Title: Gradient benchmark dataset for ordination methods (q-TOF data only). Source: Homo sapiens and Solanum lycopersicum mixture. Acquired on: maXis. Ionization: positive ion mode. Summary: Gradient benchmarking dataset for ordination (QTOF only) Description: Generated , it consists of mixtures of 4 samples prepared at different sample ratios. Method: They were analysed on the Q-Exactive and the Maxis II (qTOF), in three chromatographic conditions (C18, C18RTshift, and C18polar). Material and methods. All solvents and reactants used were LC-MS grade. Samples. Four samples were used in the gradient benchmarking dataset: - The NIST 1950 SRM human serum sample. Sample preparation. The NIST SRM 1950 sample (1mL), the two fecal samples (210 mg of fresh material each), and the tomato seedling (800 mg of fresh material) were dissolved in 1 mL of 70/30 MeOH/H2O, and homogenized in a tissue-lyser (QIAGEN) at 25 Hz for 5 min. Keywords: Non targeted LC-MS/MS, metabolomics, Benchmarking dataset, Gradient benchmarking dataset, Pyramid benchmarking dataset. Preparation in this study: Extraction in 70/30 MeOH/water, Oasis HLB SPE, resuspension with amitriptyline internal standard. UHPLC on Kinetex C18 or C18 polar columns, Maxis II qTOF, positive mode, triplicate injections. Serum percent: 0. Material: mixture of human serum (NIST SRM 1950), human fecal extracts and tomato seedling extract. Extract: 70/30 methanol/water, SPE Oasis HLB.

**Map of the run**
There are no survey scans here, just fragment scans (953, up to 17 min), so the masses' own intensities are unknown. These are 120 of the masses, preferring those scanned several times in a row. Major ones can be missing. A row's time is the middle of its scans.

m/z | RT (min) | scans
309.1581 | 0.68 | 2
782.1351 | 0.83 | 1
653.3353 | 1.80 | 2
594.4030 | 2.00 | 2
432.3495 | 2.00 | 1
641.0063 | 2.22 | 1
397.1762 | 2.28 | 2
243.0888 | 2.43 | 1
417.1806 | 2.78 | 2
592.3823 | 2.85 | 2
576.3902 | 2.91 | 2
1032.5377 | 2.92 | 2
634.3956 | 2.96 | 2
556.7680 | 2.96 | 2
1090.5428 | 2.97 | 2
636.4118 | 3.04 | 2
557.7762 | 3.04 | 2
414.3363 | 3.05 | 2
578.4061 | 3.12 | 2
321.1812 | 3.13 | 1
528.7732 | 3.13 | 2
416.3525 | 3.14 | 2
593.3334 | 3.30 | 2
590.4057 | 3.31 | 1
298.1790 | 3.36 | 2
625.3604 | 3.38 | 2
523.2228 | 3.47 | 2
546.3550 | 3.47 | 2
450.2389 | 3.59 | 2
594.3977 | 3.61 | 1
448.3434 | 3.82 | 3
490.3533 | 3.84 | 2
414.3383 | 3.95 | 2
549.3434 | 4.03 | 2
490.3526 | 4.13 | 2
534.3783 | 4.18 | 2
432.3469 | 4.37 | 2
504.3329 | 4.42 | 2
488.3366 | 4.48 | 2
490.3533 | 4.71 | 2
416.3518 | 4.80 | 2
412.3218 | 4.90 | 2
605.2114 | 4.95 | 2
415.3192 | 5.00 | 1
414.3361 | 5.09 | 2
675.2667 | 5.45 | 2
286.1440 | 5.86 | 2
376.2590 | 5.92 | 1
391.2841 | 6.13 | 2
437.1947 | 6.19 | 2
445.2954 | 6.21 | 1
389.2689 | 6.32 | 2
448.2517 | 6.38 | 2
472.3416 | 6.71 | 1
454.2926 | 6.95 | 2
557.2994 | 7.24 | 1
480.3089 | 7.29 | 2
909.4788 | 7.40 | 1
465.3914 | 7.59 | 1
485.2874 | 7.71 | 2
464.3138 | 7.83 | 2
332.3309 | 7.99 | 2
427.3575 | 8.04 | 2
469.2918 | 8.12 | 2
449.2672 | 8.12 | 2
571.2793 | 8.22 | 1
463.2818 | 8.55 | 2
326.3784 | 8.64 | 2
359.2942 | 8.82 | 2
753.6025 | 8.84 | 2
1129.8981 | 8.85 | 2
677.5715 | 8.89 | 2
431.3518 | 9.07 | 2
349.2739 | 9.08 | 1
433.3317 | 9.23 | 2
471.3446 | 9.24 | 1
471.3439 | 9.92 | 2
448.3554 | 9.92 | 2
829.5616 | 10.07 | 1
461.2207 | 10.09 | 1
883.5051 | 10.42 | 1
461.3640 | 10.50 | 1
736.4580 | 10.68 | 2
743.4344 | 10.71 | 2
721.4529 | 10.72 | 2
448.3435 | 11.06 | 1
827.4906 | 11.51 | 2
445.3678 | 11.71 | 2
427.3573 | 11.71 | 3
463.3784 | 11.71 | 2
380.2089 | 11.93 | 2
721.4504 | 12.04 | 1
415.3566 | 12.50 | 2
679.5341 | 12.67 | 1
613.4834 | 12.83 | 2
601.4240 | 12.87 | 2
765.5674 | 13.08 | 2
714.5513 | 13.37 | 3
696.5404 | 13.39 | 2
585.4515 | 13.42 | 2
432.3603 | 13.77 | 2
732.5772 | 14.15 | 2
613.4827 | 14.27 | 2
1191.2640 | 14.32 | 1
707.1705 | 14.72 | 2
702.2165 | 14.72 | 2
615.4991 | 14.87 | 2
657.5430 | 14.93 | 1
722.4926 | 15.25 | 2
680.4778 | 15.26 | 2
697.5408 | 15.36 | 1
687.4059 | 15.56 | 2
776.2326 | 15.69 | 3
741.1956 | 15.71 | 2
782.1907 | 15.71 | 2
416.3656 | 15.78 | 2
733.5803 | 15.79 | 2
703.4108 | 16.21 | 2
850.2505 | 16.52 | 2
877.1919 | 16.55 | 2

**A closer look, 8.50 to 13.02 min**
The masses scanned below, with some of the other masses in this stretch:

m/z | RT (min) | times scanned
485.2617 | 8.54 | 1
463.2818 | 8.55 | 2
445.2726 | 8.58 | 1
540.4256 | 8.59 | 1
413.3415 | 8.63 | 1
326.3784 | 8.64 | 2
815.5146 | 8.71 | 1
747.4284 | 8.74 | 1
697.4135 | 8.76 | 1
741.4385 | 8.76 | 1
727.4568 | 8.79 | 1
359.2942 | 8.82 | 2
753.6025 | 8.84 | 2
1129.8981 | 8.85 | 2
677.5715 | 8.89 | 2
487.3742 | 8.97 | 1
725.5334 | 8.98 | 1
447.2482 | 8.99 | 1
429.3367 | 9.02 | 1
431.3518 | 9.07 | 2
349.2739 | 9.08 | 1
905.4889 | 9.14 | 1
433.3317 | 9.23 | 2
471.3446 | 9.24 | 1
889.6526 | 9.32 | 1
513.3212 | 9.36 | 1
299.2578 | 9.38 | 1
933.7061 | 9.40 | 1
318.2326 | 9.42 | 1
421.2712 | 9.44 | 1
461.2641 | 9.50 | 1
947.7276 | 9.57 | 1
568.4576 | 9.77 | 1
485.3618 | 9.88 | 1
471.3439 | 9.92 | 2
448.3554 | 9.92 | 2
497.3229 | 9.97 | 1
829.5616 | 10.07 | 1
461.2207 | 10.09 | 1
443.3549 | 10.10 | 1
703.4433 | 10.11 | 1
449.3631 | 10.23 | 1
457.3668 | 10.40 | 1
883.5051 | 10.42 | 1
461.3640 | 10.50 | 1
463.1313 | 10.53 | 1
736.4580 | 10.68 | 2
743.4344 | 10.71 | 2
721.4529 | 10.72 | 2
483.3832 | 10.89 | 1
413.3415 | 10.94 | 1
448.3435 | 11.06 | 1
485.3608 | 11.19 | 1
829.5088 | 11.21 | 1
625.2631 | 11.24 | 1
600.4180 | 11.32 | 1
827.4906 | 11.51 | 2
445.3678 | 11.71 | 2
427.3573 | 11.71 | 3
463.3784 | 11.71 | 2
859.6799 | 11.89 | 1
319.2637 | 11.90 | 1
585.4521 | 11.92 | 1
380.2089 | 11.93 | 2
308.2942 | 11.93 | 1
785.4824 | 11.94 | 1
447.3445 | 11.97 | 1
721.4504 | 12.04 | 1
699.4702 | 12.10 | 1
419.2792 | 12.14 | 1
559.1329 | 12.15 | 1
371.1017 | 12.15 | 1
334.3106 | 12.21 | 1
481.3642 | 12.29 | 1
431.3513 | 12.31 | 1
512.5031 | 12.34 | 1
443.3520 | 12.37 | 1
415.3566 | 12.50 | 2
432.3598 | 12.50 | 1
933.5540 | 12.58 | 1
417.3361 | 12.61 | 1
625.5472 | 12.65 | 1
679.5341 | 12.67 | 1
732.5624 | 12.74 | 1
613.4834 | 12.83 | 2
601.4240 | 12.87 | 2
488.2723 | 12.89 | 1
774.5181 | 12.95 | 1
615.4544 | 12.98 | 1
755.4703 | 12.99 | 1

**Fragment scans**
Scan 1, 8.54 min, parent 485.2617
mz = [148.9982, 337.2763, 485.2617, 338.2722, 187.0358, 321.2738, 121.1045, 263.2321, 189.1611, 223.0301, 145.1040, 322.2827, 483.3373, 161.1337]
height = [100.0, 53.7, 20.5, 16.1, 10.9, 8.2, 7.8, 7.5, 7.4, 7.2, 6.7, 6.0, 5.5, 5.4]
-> C23H43NaO7P+; most likely C23H43O7P as [M+Na]+. No structure assigned. This scan alone may not settle the call. Estimated probability 0.75.
Structure candidates for C23H43O7P [M+Na]+, most likely first: CCCCCC=CCC=CCCCCCCCC(=O)OCC(O)COP(=O)(O)OCC (0.21); CCCCCC=CCC=CCCCCCCCC(=O)OCC(O)COP(=O)(OC)OC (in silico) (0.05); not listed (0.74)

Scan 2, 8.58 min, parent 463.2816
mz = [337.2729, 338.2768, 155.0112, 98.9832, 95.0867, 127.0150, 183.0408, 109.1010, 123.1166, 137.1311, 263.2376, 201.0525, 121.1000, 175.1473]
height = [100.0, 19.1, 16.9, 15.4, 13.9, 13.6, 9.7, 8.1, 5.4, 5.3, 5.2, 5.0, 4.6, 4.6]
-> Assigned ions: 337.2729 C21H37O3+, 155.0112 C3H8O5P+. [M+H]+ of C23H43O7P; a weak lead is CCCCCC=CCC=CCCCCCCCC(=O)OCC(O)COP(=O)(O)OCC or something close to it. Estimated probability 0.52.
Structure candidates for C23H43O7P [M+H]+, most likely first: CCCCCC=CCC=CCCCCCCCC(=O)OCC(O)COP(=O)(O)OCC (0.27); CCCCCC=CCC=CCCCCCCCC(=O)OC(CO)COP(=O)(O)OCC (in silico) (0.05); not listed (0.68)

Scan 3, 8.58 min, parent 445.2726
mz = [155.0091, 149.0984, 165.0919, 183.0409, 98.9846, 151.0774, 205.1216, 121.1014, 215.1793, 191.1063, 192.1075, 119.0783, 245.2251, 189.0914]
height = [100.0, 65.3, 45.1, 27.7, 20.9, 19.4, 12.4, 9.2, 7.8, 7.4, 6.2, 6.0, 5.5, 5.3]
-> Appears at about the same time as scan 2, and the two masses fit one molecule, C23H43O7P, as [M+H]+ there and [M+H-H2O]+ here. That would make the ion C23H42O6P+.

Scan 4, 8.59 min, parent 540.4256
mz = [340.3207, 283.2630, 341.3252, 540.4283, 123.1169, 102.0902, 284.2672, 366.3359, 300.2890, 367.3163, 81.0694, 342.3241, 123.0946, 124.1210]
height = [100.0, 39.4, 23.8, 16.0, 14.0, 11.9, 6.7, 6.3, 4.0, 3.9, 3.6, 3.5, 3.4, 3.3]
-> C31H58NO6+; most likely C31H57NO6 as [M+H]+. No structure assigned. Estimated probability 0.80. Class: Fatty Acyls.
Structure candidates for C31H57NO6 [M+H]+, most likely first: CCCCCCCCCCCCCCCC(=O)OCCN1C(C)(C)CC(OC(=O)CCC(=O)O)CC1(C)C (in silico) (0.23); not listed (0.77)

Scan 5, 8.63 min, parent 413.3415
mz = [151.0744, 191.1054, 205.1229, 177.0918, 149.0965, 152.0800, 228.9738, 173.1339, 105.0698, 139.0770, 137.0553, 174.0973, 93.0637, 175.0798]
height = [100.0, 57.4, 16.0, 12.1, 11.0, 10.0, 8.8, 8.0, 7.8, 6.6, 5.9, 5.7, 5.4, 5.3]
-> C28H45O2+; most likely C28H44O2 as [M+H]+. No structure assigned. This scan alone may not settle the call. Estimated probability 0.72.
Structure candidates for C28H44O2 [M+H]+, most likely first: CC(C)=CCCC(C)CCCC(C)=CCCC1(C)CCc2cc(O)c(C)c(C)c2O1 (0.16); CC(=CCCC1(C)CCc2c(C)c(O)cc(C)c2O1)CCC=C(C)CCCC(C)C (0.04); not listed (0.80)

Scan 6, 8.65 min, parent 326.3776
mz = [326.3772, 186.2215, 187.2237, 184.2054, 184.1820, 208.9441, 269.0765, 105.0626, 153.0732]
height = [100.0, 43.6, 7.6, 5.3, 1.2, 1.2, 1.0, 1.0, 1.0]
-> Peaks explained: 186.2215 C12H28N+, 184.2054 C12H26N+. [M]+ of C22H48N; probably Didecyl-dimethylammonium, CCCCCCCCCC[N+](C)(C)CCCCCCCCCC or a near isomer. Estimated probability 0.74. Class: Organonitrogen compounds.

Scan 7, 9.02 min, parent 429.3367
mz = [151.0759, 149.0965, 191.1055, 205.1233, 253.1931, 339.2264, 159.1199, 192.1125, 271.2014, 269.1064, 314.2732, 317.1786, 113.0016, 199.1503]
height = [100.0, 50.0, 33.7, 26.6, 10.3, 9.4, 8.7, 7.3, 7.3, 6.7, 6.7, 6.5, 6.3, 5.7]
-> The ion is C28H45O3+. Estimated probability 0.95.

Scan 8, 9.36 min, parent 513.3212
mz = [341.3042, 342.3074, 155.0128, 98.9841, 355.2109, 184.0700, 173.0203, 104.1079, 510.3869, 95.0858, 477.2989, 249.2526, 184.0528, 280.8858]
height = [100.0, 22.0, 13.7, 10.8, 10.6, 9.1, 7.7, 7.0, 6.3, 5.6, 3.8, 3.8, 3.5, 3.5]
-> Lipid LPG 18:0 (C24H49O9P, [M+H]+); chains and positions are not fixed. Estimated probability 0.94.

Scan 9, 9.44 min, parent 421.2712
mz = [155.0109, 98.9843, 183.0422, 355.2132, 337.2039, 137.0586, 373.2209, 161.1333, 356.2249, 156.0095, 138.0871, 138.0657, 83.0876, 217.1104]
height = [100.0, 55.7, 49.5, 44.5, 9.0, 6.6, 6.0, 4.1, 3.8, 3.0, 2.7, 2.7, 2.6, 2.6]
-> The ion is C21H42O6P+. This ion alone may not settle the call. Estimated probability 0.92.

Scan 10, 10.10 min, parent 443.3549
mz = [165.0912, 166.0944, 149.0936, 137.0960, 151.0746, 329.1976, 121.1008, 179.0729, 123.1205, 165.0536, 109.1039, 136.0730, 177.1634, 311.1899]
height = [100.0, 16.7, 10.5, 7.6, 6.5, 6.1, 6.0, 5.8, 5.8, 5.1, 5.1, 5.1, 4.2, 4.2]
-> Ranked ion formulas (unconfirmed): C26H51O3S+ 0.25. By mass alone: 137.0960 C9H13O+, 121.1008 C9H13+.

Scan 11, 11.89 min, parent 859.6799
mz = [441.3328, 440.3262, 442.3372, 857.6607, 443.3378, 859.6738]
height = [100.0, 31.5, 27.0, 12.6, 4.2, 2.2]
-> Ion formula probably C54H92NaO6+. Estimated probability 0.88. Class: Steroids and steroid derivatives.

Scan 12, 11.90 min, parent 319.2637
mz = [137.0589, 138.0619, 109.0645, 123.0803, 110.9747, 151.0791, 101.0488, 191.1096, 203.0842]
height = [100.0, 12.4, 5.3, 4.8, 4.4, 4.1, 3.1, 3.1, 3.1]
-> Peaks explained: 137.0589 C8H9O2+, 123.0803 C8H11O+, 109.0645 C7H9O+. C21H35O2+; most likely C21H34O2 as [M+H]+. No structure assigned. Estimated probability 0.77.
Structure candidates for C21H34O2 [M+H]+, most likely first: CCCCCCCCCCCCCCC1=CC(=O)C(C)=CC1=O (in silico) (0.12); CCCCCCCCCCCCCCC1=CC(=O)C=C(C)C1=O (in silico) (0.03); not listed (0.85)

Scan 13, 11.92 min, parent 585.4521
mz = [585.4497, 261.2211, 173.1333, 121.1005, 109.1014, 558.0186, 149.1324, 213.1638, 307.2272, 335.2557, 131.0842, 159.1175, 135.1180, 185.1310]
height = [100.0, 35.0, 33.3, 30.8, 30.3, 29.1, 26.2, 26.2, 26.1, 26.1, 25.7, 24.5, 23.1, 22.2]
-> Ion formula probably C37H61O5+.

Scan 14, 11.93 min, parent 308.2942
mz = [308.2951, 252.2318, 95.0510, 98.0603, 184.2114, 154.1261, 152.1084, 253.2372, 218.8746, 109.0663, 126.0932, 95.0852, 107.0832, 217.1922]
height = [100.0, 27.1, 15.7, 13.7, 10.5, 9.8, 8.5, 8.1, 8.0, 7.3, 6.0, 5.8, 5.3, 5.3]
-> Probably FA 16:2 amide of isobutylamine, C20H37NO, as [M+H]+.

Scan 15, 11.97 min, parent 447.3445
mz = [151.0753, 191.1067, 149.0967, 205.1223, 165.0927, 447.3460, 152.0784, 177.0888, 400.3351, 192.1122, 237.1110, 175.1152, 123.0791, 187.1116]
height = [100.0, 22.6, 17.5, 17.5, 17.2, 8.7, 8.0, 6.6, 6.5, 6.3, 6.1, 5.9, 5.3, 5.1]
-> Assigned ions: 191.1067 C12H15O2+, 151.0753 C9H11O2+. C28H47O4+; most likely C28H46O4 as [M+H]+. No structure assigned. Estimated probability 0.93. Class: Prenol lipids.
Structure candidates for C28H46O4 [M+H]+, most likely first: 13'-Carboxy-gamma-tocopherol, Cc1c(O)cc2c(c1C)OC(C)(CCCC(C)CCCC(C)CCCC(C)C(=O)O)CC2 (0.53); CC1=C(C)C(=O)C(CCC(C)CCCC(C)CCCC(C)CCCC(C)C(=O)O)=CC1=O (0.11); COc1cc(C)c2c(c1)CCC(C)(CCCC(C)CCCC(C)CCCC(C)C(=O)O)O2 (0.03); not listed (0.33)

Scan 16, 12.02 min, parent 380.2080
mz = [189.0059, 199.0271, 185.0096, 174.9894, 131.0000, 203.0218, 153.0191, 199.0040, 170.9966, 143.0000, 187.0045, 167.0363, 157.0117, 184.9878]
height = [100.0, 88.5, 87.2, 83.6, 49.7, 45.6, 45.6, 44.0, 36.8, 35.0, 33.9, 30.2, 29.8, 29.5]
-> Reads as metal adduct ion. Estimated probability 0.60.

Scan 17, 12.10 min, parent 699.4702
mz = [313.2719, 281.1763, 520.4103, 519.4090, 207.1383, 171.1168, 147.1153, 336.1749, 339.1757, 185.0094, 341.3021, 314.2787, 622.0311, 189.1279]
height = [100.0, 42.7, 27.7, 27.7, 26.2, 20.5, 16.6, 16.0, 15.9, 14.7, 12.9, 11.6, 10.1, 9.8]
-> Precursor loses C6H12O6 to 519.4090. By mass alone: 171.1168 C13H15+.

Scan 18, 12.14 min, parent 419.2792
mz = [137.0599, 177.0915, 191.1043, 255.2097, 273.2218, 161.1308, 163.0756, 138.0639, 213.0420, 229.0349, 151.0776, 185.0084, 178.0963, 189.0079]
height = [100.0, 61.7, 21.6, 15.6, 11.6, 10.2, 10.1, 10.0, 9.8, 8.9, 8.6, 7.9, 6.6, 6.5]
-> Assigned product ions: 273.2218 C19H29O+, 255.2097 C19H27+, 177.0915 C11H13O2+, 137.0599 C8H9O2+. The ion is C25H39O5+. Estimated probability 0.97.

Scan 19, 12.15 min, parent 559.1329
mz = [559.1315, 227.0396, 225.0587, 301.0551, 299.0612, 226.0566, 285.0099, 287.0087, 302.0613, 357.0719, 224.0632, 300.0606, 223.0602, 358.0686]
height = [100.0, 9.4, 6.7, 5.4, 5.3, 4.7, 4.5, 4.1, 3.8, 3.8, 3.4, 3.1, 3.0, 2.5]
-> No annotation.

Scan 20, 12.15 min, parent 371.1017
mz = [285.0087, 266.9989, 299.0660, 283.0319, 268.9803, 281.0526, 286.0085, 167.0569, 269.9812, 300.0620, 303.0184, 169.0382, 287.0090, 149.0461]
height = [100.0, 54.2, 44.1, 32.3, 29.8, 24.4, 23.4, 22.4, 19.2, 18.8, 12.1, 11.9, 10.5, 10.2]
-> Reads as siloxane background ion. Estimated probability 0.95.

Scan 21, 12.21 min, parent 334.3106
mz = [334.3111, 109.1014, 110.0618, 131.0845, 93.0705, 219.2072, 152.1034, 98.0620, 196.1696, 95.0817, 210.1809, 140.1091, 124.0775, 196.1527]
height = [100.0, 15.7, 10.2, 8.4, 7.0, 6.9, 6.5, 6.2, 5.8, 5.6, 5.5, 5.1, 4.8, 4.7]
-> Assigned product ions: 196.1696 C12H22NO+, 131.0845 C10H11+, 109.1014 C8H13+, 93.0705 C7H9+. The ion is C22H40NO+.

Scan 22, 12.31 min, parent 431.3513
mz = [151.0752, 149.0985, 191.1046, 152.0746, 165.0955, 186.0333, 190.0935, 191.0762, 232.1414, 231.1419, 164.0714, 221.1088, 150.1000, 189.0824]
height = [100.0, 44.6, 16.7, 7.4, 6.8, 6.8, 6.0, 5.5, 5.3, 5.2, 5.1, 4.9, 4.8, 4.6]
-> C28H47O3+; most likely C28H46O3 as [M+H]+. No structure assigned. Estimated probability 0.79. Class: Prenol lipids. This scan alone may not settle the call.
Structure candidates for C28H46O3 [M+H]+, most likely first: Cc1c(O)cc2c(c1C)OC(C)(C(=O)CCC(C)CCCC(C)CCCC(C)C)CC2 (in silico) (0.07); Cc1c(O)cc2c(c1C)OC(C)(CCCC(C)CCCC(C)CCCC(C)C)CC2=O (0.04); not listed (0.89)

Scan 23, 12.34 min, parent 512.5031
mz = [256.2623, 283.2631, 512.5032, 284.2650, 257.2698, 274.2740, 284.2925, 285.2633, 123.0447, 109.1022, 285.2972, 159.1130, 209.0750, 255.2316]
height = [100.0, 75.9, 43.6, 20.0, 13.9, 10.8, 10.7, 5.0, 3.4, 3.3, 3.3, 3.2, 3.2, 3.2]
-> The ion is C32H66NO3+. This scan alone may not settle the call. Estimated probability 0.92.

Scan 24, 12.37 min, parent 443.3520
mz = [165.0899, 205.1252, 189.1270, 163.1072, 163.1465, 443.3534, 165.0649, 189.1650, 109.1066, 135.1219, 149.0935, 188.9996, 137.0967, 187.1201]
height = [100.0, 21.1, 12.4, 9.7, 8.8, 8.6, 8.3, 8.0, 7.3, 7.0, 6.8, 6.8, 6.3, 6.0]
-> Fragment formulas: 189.1270 C13H17O+, 137.0967 C9H13O+. Ion formula probably C29H47O3+.

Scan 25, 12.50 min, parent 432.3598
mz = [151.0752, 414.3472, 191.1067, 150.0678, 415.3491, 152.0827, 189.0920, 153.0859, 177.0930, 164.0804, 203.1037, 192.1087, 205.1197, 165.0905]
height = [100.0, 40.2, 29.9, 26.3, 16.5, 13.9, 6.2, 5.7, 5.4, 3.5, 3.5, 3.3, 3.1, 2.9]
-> Ranked ion formulas (unconfirmed): C26H46N3O2+ 0.11.

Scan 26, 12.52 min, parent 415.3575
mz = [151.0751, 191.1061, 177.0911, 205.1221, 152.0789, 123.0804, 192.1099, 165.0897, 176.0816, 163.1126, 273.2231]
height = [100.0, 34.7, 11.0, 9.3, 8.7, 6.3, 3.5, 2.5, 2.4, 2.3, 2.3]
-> Assigned ions: 205.1221 C13H17O2+, 191.1061 C12H15O2+, 177.0911 C11H13O2+, 151.0751 C9H11O2+. C28H47O2+; most likely C28H46O2 as [M+H]+. No structure assigned. Estimated probability 0.70. Class: Prenol lipids.
Structure candidates for C28H46O2 [M+H]+, most likely first: CC(C)=CCCC(C)CCCC(C)CCCC1(C)CCc2cc(O)c(C)c(C)c2O1 (0.25); CC(C)=CCCC(C)CCCC(C)CCCC1(C)CCc2c(C)c(O)cc(C)c2O1 (0.13); not listed (0.62)

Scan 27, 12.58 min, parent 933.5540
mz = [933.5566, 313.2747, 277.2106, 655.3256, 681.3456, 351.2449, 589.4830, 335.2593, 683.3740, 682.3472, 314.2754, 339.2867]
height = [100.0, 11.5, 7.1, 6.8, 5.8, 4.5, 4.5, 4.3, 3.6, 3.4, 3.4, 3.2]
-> Assigned product ions: 681.3456 C30H53N2O15+, 655.3256 C28H51N2O15+, 589.4830 C37H65O5+, 313.2747 C19H37O3+. Ion formula probably C46H81N2O17+. Estimated probability 0.67.
Structure candidates for C46H80N2O17 [M+H]+, most likely first: CCC1OC(=O)CC(O)C(C)C(OC2OC(C)C(OC3CC(C)(O)C(O)C(C)O3)C(N(C)C)C2O)C(CC(N)=O)CC(C)C(O)C=CC(C)=CC1COC1OC(C)C(O)C(OC)C1OC (0.11); not listed (0.89)

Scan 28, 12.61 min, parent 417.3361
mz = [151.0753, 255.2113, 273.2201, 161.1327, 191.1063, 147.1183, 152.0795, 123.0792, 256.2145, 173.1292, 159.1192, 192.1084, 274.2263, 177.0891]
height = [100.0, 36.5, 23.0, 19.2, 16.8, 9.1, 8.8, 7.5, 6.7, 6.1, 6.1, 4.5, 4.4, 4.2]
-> [M+H]+ of C27H44O3; a weak lead is Tigogenin, CC1CCC2(OC1)OC1CC3C4CCC5CC(O)CCC5(C)C4CCC3(C)C1C2C or something close to it. This scan alone may not settle the call. Estimated probability 0.68.
Structure candidates for C27H44O3 [M+H]+, most likely first: Tigogenin, CC1CCC2(OC1)OC1CC3C4CCC5CC(O)CCC5(C)C4CCC3(C)C1C2C (0.34); CC1CCC2(OC1)OC1CC3C4CCC5CCC(O)CC5(C)C4CCC3(C)C1C2C (0.19); CC1CCC2(OC1)OC1CC3C4CCC5CCCCC5(C)C4CC(O)C3(C)C1C2C (0.06); CC1=C(CCC(C)CO)OC2CC3C4CCC5CC(O)CCC5(C)C4CCC3(C)C12 (0.05); not listed (0.36)

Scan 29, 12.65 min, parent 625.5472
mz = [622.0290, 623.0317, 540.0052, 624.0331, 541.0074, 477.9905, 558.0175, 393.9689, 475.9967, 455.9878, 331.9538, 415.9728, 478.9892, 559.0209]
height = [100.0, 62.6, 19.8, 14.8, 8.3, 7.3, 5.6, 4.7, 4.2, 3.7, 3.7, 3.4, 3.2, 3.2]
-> The ion is C37H73N2O5+. Some main peaks are unassigned, so the spectrum may be mixed.

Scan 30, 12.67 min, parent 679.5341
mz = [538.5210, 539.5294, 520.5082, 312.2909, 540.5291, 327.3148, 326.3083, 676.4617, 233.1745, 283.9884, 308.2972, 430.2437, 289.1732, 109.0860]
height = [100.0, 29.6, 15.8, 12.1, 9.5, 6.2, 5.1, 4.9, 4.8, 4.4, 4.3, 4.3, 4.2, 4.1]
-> Peaks explained: 538.5210 C34H68NO3+, 520.5082 C34H66NO2+, 312.2909 C19H38NO2+, 233.1745 C12H25O4+. Lipid PE-Cer 34:0;O3 (C36H75N2O7P, [M+H]+); chains and positions are not fixed. Estimated probability 0.96.

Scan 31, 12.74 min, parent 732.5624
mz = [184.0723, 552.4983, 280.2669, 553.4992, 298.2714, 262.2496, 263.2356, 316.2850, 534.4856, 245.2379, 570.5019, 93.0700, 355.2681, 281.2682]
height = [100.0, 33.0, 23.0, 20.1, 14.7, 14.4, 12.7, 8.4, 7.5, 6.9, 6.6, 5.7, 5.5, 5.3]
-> Precursor loses C6H12O6 to 552.4983. By mass alone: 93.0700 C7H9+.

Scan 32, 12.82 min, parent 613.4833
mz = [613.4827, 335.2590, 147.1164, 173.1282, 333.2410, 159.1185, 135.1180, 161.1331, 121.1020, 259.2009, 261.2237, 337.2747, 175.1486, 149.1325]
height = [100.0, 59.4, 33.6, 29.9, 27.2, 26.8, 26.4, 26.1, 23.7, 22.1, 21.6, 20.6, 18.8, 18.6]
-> C39H65O5+; most likely C39H64O5 as [M+H]+. No structure assigned.

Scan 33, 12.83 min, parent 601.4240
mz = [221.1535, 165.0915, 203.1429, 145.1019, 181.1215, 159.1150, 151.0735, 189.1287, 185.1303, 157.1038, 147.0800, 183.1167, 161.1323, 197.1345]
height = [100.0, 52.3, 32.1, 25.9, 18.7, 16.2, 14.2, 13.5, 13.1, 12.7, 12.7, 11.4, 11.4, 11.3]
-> Ion formula probably C40H57O4+. Estimated probability 0.79.

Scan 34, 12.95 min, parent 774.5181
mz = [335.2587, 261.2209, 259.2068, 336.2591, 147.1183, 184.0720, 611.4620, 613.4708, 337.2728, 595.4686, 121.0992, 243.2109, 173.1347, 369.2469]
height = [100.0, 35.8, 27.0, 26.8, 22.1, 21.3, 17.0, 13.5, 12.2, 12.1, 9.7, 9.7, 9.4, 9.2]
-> Unassigned.

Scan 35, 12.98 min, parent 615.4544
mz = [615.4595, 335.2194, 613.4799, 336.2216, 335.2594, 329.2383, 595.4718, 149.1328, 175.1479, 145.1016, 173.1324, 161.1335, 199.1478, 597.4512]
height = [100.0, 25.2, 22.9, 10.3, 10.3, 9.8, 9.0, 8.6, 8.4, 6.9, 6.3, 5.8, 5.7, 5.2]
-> By mass alone: 173.1324 C13H17+, 149.1328 C11H17+, 145.1016 C11H13+.

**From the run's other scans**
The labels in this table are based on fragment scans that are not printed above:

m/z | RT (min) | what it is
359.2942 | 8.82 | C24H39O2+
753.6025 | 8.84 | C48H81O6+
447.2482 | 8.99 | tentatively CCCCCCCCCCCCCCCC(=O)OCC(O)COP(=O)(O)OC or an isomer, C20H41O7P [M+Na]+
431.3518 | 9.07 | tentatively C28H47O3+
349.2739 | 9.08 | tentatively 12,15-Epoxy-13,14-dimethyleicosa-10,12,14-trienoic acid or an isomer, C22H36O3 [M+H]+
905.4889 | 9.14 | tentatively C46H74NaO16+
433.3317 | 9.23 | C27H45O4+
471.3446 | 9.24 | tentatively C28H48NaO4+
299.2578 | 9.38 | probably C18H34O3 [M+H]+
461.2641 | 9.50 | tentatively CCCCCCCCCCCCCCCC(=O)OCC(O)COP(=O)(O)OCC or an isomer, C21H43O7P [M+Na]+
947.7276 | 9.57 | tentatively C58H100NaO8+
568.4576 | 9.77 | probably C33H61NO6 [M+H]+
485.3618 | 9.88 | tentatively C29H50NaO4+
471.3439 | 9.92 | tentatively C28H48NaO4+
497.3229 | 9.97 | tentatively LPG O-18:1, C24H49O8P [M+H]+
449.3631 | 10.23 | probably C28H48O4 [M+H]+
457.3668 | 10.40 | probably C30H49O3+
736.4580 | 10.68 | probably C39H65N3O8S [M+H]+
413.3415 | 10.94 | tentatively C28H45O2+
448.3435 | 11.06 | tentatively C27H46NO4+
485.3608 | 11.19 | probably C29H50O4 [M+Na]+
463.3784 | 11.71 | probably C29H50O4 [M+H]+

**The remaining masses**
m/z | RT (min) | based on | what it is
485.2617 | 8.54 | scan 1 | probably C23H43O7P [M+Na]+
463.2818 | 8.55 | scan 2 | tentatively CCCCCC=CCC=CCCCCCCCC(=O)OCC(O)COP(=O)(O)OCC or an isomer, C23H43O7P [M+H]+
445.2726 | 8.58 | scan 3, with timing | probably [M+H-H2O]+ of the molecule that gives 463.2818 (tentatively CCCCCC=CCC=CCCCCCCCC(=O)OCC(O)COP(=O)(O)OCC or an isomer)
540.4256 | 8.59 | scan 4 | probably C31H57NO6 [M+H]+
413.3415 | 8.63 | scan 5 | probably C28H44O2 [M+H]+
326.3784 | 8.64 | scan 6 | likely Didecyl-dimethylammonium or an isomer, C22H48N [M]+, usually a lab contaminant
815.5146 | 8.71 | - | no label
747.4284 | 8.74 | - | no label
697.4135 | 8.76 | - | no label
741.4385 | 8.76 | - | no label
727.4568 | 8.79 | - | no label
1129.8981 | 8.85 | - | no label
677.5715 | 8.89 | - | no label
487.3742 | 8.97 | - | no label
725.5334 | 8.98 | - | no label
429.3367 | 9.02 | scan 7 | C28H45O3+
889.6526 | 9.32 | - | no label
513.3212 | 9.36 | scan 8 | LPG 18:0, C24H49O9P [M+H]+
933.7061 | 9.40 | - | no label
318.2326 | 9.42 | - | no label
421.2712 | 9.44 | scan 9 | probably C21H42O6P+
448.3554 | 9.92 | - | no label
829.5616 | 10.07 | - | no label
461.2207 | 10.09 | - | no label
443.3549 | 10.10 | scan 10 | no label
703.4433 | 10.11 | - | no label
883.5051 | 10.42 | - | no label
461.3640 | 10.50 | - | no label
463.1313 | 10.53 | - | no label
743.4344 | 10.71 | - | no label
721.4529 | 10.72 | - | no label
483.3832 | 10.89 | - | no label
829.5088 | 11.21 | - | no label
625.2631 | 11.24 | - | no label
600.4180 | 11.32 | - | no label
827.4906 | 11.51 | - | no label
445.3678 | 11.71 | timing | probably [M+H-H2O]+ of the molecule that gives 463.3784 (C29H50O4)
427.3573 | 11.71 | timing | probably [M+H-2H2O]+ of the molecule that gives 463.3784 (C29H50O4)
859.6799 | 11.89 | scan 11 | tentatively C54H92NaO6+
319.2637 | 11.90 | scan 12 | probably C21H34O2 [M+H]+
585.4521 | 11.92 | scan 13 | tentatively C37H61O5+
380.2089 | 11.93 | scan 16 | probably a metal adduct ion
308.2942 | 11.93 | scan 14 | likely FA 16:2 amide of isobutylamine, C20H37NO [M+H]+
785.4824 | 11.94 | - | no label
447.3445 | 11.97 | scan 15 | probably C28H46O4 [M+H]+
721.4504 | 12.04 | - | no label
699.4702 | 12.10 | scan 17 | no label
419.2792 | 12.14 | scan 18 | C25H39O5+
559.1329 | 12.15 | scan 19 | no label
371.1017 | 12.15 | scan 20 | probably a siloxane background ion
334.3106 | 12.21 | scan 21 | probably C22H40NO+
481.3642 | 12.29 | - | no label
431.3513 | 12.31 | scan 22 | probably C28H46O3 [M+H]+
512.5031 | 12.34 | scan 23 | probably C32H66NO3+
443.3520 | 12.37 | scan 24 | tentatively C29H47O3+
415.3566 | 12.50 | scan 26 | probably C28H46O2 [M+H]+
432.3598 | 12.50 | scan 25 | no label
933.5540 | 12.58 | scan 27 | tentatively C46H81N2O17+
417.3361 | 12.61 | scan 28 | tentatively Tigogenin or an isomer, C27H44O3 [M+H]+
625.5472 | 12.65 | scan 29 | probably C37H73N2O5+ (the spectrum may be mixed)
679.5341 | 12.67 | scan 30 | PE-Cer 34:0;O3, C36H75N2O7P [M+H]+
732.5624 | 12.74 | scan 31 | no label
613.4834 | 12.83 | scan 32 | probably C39H64O5 [M+H]+
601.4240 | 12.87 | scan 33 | tentatively C40H57O4+
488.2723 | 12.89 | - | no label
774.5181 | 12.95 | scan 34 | no label
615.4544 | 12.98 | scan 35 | no label
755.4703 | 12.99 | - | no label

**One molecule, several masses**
- At 8.55 min, 2 masses probably come from one molecule, tentatively CCCCCC=CCC=CCCCCCCCC(=O)OCC(O)COP(=O)(O)OCC or an isomer (C23H43O7P): 463.2818 [M+H]+ and 445.2726 [M+H-H2O]+.
- At 11.71 min, 3 masses probably come from one molecule, C29H50O4: 463.3784 [M+H]+, 445.3678 [M+H-H2O]+ and 427.3573 [M+H-2H2O]+.